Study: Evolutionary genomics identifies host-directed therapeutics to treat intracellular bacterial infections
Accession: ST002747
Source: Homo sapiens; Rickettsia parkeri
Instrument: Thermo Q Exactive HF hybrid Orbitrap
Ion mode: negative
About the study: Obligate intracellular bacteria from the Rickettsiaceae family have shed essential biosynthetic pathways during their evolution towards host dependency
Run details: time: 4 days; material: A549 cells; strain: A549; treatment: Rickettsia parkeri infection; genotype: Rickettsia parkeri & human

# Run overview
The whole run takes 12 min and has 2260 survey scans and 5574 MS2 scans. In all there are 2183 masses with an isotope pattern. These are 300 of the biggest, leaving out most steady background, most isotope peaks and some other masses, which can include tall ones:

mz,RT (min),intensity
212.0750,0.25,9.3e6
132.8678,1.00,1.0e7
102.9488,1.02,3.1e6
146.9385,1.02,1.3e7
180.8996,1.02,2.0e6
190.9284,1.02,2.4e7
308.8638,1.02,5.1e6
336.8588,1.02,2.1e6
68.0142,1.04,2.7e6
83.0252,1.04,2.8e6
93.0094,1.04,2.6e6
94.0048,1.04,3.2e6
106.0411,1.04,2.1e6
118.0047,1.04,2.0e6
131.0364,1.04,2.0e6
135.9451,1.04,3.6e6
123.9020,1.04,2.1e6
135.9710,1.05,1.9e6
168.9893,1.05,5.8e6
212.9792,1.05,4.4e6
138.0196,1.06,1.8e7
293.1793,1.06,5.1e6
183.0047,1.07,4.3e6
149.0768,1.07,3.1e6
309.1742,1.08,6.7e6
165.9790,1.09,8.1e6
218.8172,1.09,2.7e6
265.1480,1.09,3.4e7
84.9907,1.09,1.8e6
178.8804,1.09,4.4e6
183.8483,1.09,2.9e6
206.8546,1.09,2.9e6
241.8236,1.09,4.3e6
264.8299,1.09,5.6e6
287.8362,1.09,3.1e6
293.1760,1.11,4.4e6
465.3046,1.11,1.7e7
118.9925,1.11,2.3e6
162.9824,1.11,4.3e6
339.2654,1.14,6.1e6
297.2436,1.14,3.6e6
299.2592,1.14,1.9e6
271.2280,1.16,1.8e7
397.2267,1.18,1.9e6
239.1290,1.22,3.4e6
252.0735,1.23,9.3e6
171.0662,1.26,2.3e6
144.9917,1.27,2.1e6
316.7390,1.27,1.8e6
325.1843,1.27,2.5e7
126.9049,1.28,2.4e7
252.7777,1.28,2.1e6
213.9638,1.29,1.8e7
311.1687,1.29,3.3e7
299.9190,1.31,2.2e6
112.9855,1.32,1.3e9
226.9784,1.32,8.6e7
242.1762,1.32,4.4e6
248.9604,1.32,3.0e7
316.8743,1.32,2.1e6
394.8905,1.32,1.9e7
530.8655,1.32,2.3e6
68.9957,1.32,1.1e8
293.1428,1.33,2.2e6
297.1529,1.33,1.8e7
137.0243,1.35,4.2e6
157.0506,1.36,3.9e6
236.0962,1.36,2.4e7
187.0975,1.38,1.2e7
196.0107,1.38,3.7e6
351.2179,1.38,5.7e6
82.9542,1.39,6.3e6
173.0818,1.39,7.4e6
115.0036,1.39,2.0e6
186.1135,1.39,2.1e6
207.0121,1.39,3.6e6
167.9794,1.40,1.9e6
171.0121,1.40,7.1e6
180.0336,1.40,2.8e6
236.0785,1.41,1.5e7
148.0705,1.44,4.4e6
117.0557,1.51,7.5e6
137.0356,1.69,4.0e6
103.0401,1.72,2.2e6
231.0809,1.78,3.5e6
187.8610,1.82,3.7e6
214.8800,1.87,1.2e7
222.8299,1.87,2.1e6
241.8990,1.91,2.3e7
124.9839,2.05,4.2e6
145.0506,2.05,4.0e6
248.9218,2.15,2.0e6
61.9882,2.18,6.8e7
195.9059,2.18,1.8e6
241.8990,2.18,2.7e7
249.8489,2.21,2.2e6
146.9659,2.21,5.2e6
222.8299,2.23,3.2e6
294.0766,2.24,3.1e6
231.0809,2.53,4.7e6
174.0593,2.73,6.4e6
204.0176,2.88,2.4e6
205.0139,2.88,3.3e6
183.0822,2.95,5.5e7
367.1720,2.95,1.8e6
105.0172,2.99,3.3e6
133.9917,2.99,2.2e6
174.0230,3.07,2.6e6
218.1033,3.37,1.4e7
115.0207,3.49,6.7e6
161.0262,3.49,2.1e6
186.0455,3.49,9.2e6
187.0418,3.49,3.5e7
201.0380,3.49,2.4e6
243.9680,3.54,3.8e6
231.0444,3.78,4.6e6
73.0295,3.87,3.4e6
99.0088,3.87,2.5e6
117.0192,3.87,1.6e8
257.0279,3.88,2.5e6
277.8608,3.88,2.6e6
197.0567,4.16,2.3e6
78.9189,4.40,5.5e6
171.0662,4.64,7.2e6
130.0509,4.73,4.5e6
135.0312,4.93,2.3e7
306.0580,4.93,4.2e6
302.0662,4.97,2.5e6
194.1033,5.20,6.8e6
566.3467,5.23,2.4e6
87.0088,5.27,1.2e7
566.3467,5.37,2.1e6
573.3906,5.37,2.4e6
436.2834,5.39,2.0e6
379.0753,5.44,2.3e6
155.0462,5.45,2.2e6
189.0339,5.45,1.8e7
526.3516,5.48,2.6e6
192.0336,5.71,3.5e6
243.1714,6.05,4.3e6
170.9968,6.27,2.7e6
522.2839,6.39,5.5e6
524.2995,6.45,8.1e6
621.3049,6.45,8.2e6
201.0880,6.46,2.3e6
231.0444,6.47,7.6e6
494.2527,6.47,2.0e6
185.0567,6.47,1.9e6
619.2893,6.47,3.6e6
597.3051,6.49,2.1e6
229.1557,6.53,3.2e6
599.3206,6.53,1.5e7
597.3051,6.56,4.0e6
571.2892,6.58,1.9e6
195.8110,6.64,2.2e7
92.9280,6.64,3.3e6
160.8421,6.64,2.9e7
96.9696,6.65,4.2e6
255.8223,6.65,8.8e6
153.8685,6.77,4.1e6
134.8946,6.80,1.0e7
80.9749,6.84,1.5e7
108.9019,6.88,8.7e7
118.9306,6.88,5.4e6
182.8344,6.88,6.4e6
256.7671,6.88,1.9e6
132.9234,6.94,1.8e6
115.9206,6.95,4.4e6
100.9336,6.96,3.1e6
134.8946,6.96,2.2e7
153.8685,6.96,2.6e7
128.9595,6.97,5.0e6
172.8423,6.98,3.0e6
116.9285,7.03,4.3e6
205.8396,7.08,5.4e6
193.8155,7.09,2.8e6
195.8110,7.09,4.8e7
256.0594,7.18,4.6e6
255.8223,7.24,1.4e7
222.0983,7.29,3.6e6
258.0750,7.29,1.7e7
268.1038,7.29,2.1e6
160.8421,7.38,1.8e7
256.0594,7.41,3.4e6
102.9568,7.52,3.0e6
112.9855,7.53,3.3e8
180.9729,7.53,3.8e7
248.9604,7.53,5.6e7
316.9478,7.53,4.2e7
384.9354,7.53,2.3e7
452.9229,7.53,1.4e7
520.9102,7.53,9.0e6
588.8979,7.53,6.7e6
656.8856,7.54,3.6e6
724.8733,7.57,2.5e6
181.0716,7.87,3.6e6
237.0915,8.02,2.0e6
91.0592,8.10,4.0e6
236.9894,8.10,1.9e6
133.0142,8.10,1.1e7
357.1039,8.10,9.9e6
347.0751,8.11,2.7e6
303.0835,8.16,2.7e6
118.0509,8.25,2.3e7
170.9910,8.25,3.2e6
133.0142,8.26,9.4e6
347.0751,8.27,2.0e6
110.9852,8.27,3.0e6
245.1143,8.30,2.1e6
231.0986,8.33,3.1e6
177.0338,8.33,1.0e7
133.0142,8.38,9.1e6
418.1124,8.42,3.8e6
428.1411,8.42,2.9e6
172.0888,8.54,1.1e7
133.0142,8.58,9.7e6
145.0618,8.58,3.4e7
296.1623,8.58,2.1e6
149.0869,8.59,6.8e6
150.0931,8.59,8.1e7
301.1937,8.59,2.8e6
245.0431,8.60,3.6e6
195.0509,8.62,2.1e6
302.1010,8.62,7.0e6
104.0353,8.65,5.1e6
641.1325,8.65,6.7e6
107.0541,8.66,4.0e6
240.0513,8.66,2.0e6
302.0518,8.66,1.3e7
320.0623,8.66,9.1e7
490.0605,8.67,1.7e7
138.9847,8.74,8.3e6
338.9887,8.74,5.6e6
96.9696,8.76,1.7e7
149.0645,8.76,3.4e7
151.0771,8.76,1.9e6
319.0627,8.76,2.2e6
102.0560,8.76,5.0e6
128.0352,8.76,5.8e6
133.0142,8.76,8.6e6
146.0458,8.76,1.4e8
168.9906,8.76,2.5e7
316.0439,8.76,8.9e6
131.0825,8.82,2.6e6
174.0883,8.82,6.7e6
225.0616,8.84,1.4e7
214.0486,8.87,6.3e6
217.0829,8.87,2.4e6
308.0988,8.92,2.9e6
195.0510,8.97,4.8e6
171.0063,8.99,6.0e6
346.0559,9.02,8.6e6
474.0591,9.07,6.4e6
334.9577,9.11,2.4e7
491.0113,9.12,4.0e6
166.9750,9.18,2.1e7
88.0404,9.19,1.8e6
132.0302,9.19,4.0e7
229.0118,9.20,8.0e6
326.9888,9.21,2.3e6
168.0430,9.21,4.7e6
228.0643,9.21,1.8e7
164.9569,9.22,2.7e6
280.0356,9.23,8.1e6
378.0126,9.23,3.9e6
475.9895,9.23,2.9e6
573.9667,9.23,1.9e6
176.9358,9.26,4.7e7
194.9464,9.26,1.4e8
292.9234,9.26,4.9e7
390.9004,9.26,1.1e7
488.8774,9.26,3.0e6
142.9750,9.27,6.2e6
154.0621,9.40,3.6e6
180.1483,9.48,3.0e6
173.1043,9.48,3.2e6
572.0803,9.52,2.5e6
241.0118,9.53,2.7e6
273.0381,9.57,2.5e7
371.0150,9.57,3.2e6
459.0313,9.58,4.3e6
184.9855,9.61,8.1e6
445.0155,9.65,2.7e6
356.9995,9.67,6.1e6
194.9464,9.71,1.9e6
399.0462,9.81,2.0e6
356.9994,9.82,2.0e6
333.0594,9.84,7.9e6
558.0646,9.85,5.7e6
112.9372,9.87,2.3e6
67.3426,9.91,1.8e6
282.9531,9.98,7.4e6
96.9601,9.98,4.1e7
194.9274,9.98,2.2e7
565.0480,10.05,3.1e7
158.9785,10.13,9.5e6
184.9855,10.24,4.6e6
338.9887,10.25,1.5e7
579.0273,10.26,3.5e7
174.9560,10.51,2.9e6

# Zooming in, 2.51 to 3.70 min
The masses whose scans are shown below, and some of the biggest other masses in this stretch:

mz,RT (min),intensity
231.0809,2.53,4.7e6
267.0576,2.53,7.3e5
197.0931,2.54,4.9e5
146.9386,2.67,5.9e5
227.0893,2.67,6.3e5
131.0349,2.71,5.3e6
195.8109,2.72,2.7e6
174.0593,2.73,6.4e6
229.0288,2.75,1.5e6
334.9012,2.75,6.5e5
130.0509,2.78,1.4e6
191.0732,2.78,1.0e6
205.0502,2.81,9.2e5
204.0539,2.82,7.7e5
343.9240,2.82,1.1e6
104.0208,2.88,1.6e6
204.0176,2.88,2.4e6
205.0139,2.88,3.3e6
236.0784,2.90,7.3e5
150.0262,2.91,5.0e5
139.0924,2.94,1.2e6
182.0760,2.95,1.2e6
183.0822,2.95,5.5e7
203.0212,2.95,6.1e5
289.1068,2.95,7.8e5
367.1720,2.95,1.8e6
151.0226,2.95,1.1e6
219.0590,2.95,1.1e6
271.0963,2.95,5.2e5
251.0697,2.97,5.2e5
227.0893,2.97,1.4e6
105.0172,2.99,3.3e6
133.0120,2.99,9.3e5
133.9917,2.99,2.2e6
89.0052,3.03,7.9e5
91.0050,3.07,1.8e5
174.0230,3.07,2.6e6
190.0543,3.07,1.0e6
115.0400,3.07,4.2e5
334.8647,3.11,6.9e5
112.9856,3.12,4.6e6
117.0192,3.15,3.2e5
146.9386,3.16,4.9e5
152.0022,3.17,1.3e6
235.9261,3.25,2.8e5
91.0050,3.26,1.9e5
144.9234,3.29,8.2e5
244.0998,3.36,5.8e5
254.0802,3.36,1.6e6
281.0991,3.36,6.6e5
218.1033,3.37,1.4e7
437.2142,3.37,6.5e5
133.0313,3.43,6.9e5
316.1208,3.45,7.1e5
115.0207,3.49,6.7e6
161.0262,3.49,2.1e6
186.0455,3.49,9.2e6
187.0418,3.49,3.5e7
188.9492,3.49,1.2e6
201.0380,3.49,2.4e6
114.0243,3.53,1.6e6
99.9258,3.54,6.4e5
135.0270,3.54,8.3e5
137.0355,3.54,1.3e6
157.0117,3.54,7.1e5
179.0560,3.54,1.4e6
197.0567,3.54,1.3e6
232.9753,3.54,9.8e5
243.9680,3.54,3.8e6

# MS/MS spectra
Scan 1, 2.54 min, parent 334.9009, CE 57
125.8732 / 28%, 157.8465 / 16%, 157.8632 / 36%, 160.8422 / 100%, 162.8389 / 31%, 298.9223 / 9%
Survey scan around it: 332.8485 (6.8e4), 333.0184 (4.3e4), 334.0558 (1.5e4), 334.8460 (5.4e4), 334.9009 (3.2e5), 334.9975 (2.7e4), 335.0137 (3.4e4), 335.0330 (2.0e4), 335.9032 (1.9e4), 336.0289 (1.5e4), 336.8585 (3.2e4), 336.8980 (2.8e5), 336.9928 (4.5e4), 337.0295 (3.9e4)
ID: Reads as inorganic or metal-containing ion. Confidence 0.80.

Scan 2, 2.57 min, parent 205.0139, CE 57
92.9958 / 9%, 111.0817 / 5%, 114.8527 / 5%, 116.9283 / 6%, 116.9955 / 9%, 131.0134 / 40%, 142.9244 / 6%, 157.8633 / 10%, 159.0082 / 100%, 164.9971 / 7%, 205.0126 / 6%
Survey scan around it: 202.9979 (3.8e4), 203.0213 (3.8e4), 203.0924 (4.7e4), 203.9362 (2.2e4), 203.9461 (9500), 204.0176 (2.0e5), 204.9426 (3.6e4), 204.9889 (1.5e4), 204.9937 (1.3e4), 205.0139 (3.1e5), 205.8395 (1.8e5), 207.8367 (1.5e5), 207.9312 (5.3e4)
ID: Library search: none. Formula: undetermined. Mass differences fit CH2O2 to 159.0082, C2H2O3 to 131.0134.

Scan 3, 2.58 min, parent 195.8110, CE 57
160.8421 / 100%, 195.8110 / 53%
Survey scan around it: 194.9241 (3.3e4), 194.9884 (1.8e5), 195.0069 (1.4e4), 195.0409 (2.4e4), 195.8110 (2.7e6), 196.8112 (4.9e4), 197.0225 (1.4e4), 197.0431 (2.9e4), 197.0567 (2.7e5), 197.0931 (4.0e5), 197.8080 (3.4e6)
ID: Reads as inorganic or metal-containing ion. A better scan would help confirm this. Confidence 0.78.

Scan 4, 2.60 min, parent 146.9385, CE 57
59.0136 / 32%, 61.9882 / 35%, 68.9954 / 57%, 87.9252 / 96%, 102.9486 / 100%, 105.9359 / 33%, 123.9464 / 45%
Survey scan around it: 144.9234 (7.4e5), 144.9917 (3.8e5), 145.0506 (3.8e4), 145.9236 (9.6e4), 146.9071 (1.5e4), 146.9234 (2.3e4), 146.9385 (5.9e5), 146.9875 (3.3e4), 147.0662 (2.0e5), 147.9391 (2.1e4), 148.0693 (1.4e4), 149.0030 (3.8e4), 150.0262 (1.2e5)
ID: Reads as inorganic or metal-containing ion. Confidence 0.80.

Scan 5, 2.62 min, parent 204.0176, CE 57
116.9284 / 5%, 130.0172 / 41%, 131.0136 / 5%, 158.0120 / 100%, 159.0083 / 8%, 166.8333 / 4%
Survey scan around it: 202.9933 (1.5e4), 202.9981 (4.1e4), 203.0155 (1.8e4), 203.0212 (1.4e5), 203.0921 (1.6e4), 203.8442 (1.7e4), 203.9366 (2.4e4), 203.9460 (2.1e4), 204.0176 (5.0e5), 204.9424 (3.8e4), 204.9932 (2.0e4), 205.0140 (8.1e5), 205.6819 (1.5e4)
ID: Reads as metal adduct ion. Confidence 0.64.

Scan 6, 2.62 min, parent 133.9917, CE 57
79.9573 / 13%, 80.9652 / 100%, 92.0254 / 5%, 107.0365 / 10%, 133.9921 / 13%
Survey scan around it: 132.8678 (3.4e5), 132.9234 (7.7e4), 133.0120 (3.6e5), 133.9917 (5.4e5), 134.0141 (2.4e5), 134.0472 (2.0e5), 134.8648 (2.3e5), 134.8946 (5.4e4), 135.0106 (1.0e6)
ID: Likely 2-cyanoethanesulfonic acid, N#CCCS(=O)(=O)O (C3H5NO3S, [M-H]-). Confidence 0.78. Likely class: Organic sulfonic acids and derivatives.
Possible structures for C3H5NO3S [M-H]- (probability):
- 0.78 2-cyanoethanesulfonic acid, N#CCCS(=O)(=O)O
- 0.22 something else
Peak formulas, by exact mass:
- m/z 80.9652 HO3S-
- m/z 133.9921 C3H4NO3S- precursor

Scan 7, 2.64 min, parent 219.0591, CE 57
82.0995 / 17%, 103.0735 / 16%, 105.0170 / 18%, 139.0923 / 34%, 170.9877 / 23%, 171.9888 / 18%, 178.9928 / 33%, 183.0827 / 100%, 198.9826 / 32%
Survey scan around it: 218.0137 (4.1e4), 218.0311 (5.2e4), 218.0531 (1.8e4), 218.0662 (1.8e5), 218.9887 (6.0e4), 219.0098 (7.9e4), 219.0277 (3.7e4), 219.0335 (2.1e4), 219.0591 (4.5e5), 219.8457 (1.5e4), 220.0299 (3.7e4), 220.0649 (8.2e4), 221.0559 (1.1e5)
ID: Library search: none. Formula: undetermined. Mass differences fit HCl to 183.0827, HPO3 to 139.0923.

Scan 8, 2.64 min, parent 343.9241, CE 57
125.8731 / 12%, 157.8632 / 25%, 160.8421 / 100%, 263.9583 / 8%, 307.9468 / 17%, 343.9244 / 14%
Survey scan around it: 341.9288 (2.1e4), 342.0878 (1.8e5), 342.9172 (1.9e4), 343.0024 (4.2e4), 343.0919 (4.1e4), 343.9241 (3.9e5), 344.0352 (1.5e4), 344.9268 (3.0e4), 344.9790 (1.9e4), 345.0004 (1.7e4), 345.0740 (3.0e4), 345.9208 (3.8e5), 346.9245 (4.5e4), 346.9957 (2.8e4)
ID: Reads as inorganic or metal-containing ion. Confidence 0.80.

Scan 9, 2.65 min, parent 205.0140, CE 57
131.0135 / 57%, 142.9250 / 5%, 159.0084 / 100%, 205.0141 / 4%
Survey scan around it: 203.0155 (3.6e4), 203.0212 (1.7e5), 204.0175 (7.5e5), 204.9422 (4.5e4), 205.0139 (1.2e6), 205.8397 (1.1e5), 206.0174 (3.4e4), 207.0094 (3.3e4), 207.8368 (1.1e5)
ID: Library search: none. Formula: undetermined. Mass differences fit CH2O2 to 159.0084, C2H2O3 to 131.0135.

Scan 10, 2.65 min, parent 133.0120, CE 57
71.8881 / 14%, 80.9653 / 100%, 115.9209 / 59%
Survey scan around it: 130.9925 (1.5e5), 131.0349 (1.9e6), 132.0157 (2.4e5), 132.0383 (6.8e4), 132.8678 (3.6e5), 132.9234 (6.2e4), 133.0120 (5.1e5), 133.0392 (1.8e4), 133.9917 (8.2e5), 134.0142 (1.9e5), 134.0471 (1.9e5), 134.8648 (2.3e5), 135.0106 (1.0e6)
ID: Reads as inorganic or metal-containing ion. A better scan would help confirm this. Confidence 0.78.

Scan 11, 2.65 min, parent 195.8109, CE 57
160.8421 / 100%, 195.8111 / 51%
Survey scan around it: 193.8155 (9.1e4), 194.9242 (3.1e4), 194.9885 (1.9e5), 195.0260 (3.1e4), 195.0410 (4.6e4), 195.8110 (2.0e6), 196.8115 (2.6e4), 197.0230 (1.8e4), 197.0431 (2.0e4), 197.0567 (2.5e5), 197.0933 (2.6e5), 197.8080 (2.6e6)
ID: Reads as inorganic or metal-containing ion. A better scan would help confirm this. Confidence 0.78.

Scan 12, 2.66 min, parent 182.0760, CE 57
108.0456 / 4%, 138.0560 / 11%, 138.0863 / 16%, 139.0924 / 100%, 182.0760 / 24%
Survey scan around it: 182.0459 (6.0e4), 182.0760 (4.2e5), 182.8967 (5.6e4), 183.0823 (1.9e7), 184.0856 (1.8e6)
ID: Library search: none. Formula: undetermined. Mass differences fit CO2 to 138.0863.

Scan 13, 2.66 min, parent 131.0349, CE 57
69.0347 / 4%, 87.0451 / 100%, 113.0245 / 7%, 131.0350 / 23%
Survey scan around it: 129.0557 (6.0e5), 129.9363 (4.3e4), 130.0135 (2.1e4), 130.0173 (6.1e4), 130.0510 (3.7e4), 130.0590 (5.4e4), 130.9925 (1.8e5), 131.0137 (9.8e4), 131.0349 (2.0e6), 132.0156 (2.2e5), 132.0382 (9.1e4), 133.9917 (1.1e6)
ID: Tentatively Glutaric acid, O=C(O)CCCC(=O)O (C5H8O4, [M-H]-). Confidence 0.65.
Possible structures for C5H8O4 [M-H]- (probability):
- 0.65 Glutaric acid, O=C(O)CCCC(=O)O
- 0.04 Methylsuccinic acid, CC(CC(=O)O)C(=O)O
- 0.03 2-hydroxy-2-methyl-3-oxobutanoic acid, CC(=O)C(C)(O)C(=O)O
- 0.28 something else
Peak formulas, by exact mass:
- m/z 69.0347 C4H5O-
- m/z 87.0451 C4H7O2-
- m/z 113.0245 C5H5O3-
- m/z 131.0350 C5H7O4- precursor

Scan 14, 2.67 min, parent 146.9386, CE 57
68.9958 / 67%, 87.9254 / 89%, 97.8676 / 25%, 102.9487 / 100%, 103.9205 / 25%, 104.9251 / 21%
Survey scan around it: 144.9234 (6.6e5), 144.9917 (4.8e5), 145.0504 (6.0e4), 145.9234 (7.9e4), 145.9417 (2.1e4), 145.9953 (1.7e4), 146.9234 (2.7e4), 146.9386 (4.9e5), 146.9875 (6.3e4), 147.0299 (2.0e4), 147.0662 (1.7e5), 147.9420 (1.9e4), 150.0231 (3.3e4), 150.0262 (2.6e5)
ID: Likely iron adduct ion: FeC2H3O4-. A better scan would help confirm this. Confidence 0.90.

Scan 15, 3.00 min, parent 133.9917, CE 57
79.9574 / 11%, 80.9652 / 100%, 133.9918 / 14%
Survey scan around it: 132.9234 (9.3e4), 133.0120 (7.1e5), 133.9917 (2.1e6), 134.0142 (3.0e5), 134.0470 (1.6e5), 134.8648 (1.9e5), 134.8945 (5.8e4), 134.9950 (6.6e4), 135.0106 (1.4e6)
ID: Likely 2-cyanoethanesulfonic acid, N#CCCS(=O)(=O)O (C3H5NO3S, [M-H]-). Confidence 0.78.
Possible structures for C3H5NO3S [M-H]- (probability):
- 0.78 2-cyanoethanesulfonic acid, N#CCCS(=O)(=O)O
- 0.22 something else
Peak formulas, by exact mass:
- m/z 80.9652 HO3S-
- m/z 133.9918 C3H4NO3S- precursor

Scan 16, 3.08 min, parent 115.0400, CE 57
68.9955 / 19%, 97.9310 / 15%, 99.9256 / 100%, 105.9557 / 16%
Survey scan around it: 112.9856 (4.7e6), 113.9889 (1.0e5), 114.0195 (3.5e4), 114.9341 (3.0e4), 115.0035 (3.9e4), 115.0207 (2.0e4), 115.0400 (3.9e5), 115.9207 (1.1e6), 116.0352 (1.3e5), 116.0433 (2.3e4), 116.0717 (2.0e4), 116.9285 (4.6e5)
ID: Composition C5H7O3-; not identified further. A better scan would help confirm this. Much of the strong signal is not assigned to this ion.

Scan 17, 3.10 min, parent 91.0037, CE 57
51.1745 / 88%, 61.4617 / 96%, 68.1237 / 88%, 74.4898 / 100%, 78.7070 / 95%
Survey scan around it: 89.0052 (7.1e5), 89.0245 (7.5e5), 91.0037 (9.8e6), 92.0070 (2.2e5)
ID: Tentative composition C2H3O4-. A better scan would help confirm this. Much of the strong signal is not assigned to this ion.

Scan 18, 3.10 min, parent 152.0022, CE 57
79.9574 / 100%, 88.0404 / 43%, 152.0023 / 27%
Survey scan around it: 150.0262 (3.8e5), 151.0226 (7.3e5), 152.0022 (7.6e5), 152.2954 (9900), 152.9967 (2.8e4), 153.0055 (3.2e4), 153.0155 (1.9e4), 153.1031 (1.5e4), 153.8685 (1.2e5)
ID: C3H6NO4S-; most likely C3H7NO4S as [M-H]-. No structure assigned. Confidence 0.99.
Possible structures for C3H7NO4S [M-H]- (probability):
- 0.22 2-amino-1-oxopropane-1-sulfonic acid, CC(N)C(=O)S(=O)(=O)O
- 0.11 dimethylamino(oxo)methanesulfonic acid, CN(C)C(=O)S(=O)(=O)O
- 0.06 2-(methylamino)-2-oxoethanesulfonic acid, CNC(=O)CS(=O)(=O)O
- 0.61 something else
Peak formulas, by exact mass:
- m/z 88.0404 C3H6NO2-
- m/z 152.0023 C3H6NO4S- precursor

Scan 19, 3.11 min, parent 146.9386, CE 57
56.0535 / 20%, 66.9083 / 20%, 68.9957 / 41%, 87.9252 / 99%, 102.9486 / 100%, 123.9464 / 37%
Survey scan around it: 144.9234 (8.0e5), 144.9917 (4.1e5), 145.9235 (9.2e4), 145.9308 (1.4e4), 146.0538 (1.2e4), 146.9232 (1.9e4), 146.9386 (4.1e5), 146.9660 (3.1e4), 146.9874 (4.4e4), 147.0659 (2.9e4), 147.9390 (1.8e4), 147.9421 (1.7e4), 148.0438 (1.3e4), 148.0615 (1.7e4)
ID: Likely iron adduct ion: FeC2H3O4-. Confidence 0.96.

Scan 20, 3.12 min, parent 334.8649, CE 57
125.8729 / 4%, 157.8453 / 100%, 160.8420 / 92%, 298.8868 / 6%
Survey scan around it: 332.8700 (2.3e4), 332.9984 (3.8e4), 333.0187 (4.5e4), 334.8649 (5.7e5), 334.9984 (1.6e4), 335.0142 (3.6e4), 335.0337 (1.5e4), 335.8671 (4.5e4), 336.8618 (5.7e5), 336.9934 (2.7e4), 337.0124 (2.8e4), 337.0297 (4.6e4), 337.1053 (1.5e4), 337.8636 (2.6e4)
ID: Reads as inorganic or metal-containing ion. Confidence 0.80.

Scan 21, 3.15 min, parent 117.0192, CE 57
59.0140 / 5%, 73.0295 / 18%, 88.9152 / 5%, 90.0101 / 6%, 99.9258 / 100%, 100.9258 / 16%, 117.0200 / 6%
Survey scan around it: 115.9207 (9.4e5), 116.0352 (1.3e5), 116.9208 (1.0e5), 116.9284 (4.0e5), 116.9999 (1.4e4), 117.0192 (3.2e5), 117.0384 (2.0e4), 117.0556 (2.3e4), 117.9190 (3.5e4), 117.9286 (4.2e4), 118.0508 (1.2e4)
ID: C4H5O4-; most likely C4H6O4 as [M-H]-. No structure assigned. The spectrum may be mixed.

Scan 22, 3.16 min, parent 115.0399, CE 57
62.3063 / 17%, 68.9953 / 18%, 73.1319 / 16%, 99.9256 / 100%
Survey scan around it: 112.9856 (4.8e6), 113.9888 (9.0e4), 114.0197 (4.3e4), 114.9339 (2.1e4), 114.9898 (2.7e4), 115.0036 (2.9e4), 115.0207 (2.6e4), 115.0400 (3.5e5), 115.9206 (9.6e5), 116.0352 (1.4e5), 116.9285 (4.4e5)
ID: Tentative composition C5H7O3-. Much of the strong signal is not assigned to this ion.

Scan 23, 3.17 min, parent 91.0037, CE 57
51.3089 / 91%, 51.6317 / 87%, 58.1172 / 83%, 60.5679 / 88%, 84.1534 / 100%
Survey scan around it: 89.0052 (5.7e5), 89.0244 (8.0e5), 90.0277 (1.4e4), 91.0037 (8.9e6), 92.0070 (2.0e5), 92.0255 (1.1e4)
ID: Tentative composition C2H3O4-. A better scan would help confirm this. Much of the strong signal is not assigned to this ion.

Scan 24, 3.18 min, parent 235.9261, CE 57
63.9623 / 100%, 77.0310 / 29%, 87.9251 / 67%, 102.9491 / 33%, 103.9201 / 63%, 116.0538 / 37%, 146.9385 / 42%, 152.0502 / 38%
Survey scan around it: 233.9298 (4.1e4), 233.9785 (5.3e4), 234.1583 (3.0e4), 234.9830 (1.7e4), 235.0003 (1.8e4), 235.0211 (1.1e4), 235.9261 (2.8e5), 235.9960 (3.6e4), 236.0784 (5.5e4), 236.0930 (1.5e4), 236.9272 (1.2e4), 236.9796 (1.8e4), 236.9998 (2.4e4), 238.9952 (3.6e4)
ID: Reads as inorganic or metal-containing ion. Confidence 0.80.

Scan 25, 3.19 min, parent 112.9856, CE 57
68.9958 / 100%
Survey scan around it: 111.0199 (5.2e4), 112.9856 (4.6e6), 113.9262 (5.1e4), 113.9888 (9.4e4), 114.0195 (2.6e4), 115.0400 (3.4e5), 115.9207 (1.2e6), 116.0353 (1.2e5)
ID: Tentative composition C2H2NaO4-. Another ion of the same compound would help confirm this. Confidence 0.75.
Peak formulas, by exact mass:
- m/z 68.9958 CH2NaO2-

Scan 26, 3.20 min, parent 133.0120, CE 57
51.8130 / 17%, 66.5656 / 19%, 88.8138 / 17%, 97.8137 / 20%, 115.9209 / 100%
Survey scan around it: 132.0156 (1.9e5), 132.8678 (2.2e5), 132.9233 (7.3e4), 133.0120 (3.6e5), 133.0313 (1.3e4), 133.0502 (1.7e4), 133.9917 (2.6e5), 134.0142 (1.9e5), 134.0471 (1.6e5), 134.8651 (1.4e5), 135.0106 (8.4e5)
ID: Reads as inorganic or metal-containing ion. A better scan would help confirm this. Confidence 0.78.

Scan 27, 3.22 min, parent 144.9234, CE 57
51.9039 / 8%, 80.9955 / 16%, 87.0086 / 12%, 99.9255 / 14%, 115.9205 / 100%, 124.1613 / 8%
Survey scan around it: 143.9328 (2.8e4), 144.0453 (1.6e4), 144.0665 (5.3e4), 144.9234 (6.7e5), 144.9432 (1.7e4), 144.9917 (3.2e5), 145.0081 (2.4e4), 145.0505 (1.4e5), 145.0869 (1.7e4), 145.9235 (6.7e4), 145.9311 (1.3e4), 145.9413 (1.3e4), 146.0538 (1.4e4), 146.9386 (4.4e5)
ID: Likely iron adduct ion: FeC2HO4-. A better scan would help confirm this. Confidence 0.94.

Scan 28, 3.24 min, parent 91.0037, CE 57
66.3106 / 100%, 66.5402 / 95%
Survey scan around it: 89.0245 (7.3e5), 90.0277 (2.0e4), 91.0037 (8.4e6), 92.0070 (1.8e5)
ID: Tentative composition C2H3O4-. A better scan would help confirm this. Much of the strong signal is not assigned to this ion.

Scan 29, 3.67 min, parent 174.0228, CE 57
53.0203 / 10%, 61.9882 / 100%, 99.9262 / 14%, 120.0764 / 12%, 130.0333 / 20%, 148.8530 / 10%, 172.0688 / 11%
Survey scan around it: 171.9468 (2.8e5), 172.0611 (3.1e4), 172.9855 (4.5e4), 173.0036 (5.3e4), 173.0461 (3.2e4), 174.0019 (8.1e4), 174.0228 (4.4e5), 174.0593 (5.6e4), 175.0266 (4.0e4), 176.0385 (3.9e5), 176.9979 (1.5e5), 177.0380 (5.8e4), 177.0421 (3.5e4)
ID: Composition C6H8NO3S-; not identified further. A better scan would help confirm this. Confidence 0.96.
Peak formulas, by exact mass:
- m/z 130.0333 C5H8NOS-

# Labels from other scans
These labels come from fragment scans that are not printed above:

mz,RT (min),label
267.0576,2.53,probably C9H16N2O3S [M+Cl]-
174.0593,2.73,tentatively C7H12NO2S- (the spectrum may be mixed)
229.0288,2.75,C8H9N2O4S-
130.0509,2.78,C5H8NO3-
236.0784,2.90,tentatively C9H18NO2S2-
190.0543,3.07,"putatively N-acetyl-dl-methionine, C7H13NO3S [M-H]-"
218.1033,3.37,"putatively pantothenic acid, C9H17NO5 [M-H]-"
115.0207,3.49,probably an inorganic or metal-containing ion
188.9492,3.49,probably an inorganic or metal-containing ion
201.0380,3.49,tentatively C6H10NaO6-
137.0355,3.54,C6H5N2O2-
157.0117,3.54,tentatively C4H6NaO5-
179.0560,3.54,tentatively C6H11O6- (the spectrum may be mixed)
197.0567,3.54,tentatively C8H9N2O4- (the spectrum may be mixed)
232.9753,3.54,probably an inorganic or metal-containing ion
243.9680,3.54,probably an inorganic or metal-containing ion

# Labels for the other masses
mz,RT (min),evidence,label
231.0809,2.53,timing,probably [M-H]- of the molecule that gives 267.0576 (C9H16N2O3S)
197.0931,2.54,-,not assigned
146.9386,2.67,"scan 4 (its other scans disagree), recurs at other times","probably an inorganic or metal-containing ion (perhaps background, or a peak's tail)"
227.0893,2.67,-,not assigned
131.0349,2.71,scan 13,"tentatively Glutaric acid, C5H8O4 [M-H]-"
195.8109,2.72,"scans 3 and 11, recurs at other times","probably an inorganic or metal-containing ion (perhaps background, or a peak's tail)"
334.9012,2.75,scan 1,probably an inorganic or metal-containing ion
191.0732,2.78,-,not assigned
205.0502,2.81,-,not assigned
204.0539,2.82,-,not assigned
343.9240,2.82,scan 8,probably an inorganic or metal-containing ion
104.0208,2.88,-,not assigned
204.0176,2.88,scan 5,probably a metal adduct ion
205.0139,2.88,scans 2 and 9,not assigned
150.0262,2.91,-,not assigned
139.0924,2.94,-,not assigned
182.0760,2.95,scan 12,not assigned
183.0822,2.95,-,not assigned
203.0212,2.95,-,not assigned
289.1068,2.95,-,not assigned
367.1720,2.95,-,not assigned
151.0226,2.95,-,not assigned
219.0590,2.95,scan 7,not assigned
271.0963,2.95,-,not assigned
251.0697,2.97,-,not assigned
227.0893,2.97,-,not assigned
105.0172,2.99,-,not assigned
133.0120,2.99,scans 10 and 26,probably an inorganic or metal-containing ion
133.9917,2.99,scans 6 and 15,"likely 2-cyanoethanesulfonic acid, C3H5NO3S [M-H]-"
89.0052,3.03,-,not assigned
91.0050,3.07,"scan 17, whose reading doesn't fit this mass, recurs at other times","not assigned (perhaps background, or a peak's tail)"
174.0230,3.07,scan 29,probably C6H8NO3S-
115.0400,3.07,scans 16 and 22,probably C5H7O3- (the spectrum may be mixed)
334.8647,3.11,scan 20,probably an inorganic or metal-containing ion
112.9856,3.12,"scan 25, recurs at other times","tentatively C2H2NaO4- (perhaps background, or a peak's tail)"
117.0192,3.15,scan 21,probably C4H6O4 [M-H]- (the spectrum may be mixed)
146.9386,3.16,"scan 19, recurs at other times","probably an iron adduct ion (perhaps background, or a peak's tail)"
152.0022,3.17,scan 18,probably C3H7NO4S [M-H]-
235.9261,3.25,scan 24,probably an inorganic or metal-containing ion
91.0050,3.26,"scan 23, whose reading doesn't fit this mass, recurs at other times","not assigned (perhaps background, or a peak's tail)"
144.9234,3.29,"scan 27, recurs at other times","probably an iron adduct ion (perhaps background, or a peak's tail)"
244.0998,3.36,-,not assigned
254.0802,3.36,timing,probably [M+Cl]- of the molecule that gives 218.1033 (putatively pantothenic acid)
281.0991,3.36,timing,probably [M+NO3]- of the molecule that gives 218.1033 (putatively pantothenic acid)
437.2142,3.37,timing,probably [2M-H]- of the molecule that gives 218.1033 (putatively pantothenic acid)
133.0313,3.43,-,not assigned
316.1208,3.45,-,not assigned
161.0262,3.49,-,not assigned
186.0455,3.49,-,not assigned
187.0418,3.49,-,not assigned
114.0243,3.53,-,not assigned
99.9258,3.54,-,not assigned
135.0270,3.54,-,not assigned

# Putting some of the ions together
- At 2.53 min, 2 masses probably come from one molecule, C9H16N2O3S: 267.0576 [M+Cl]- and 231.0809 [M-H]-.
- At 3.37 min, 4 masses probably come from one molecule, putatively pantothenic acid (C9H17NO5): 218.1033 [M-H]-, 254.0802 [M+Cl]-, 281.0991 [M+NO3]- and 437.2142 [2M-H]-.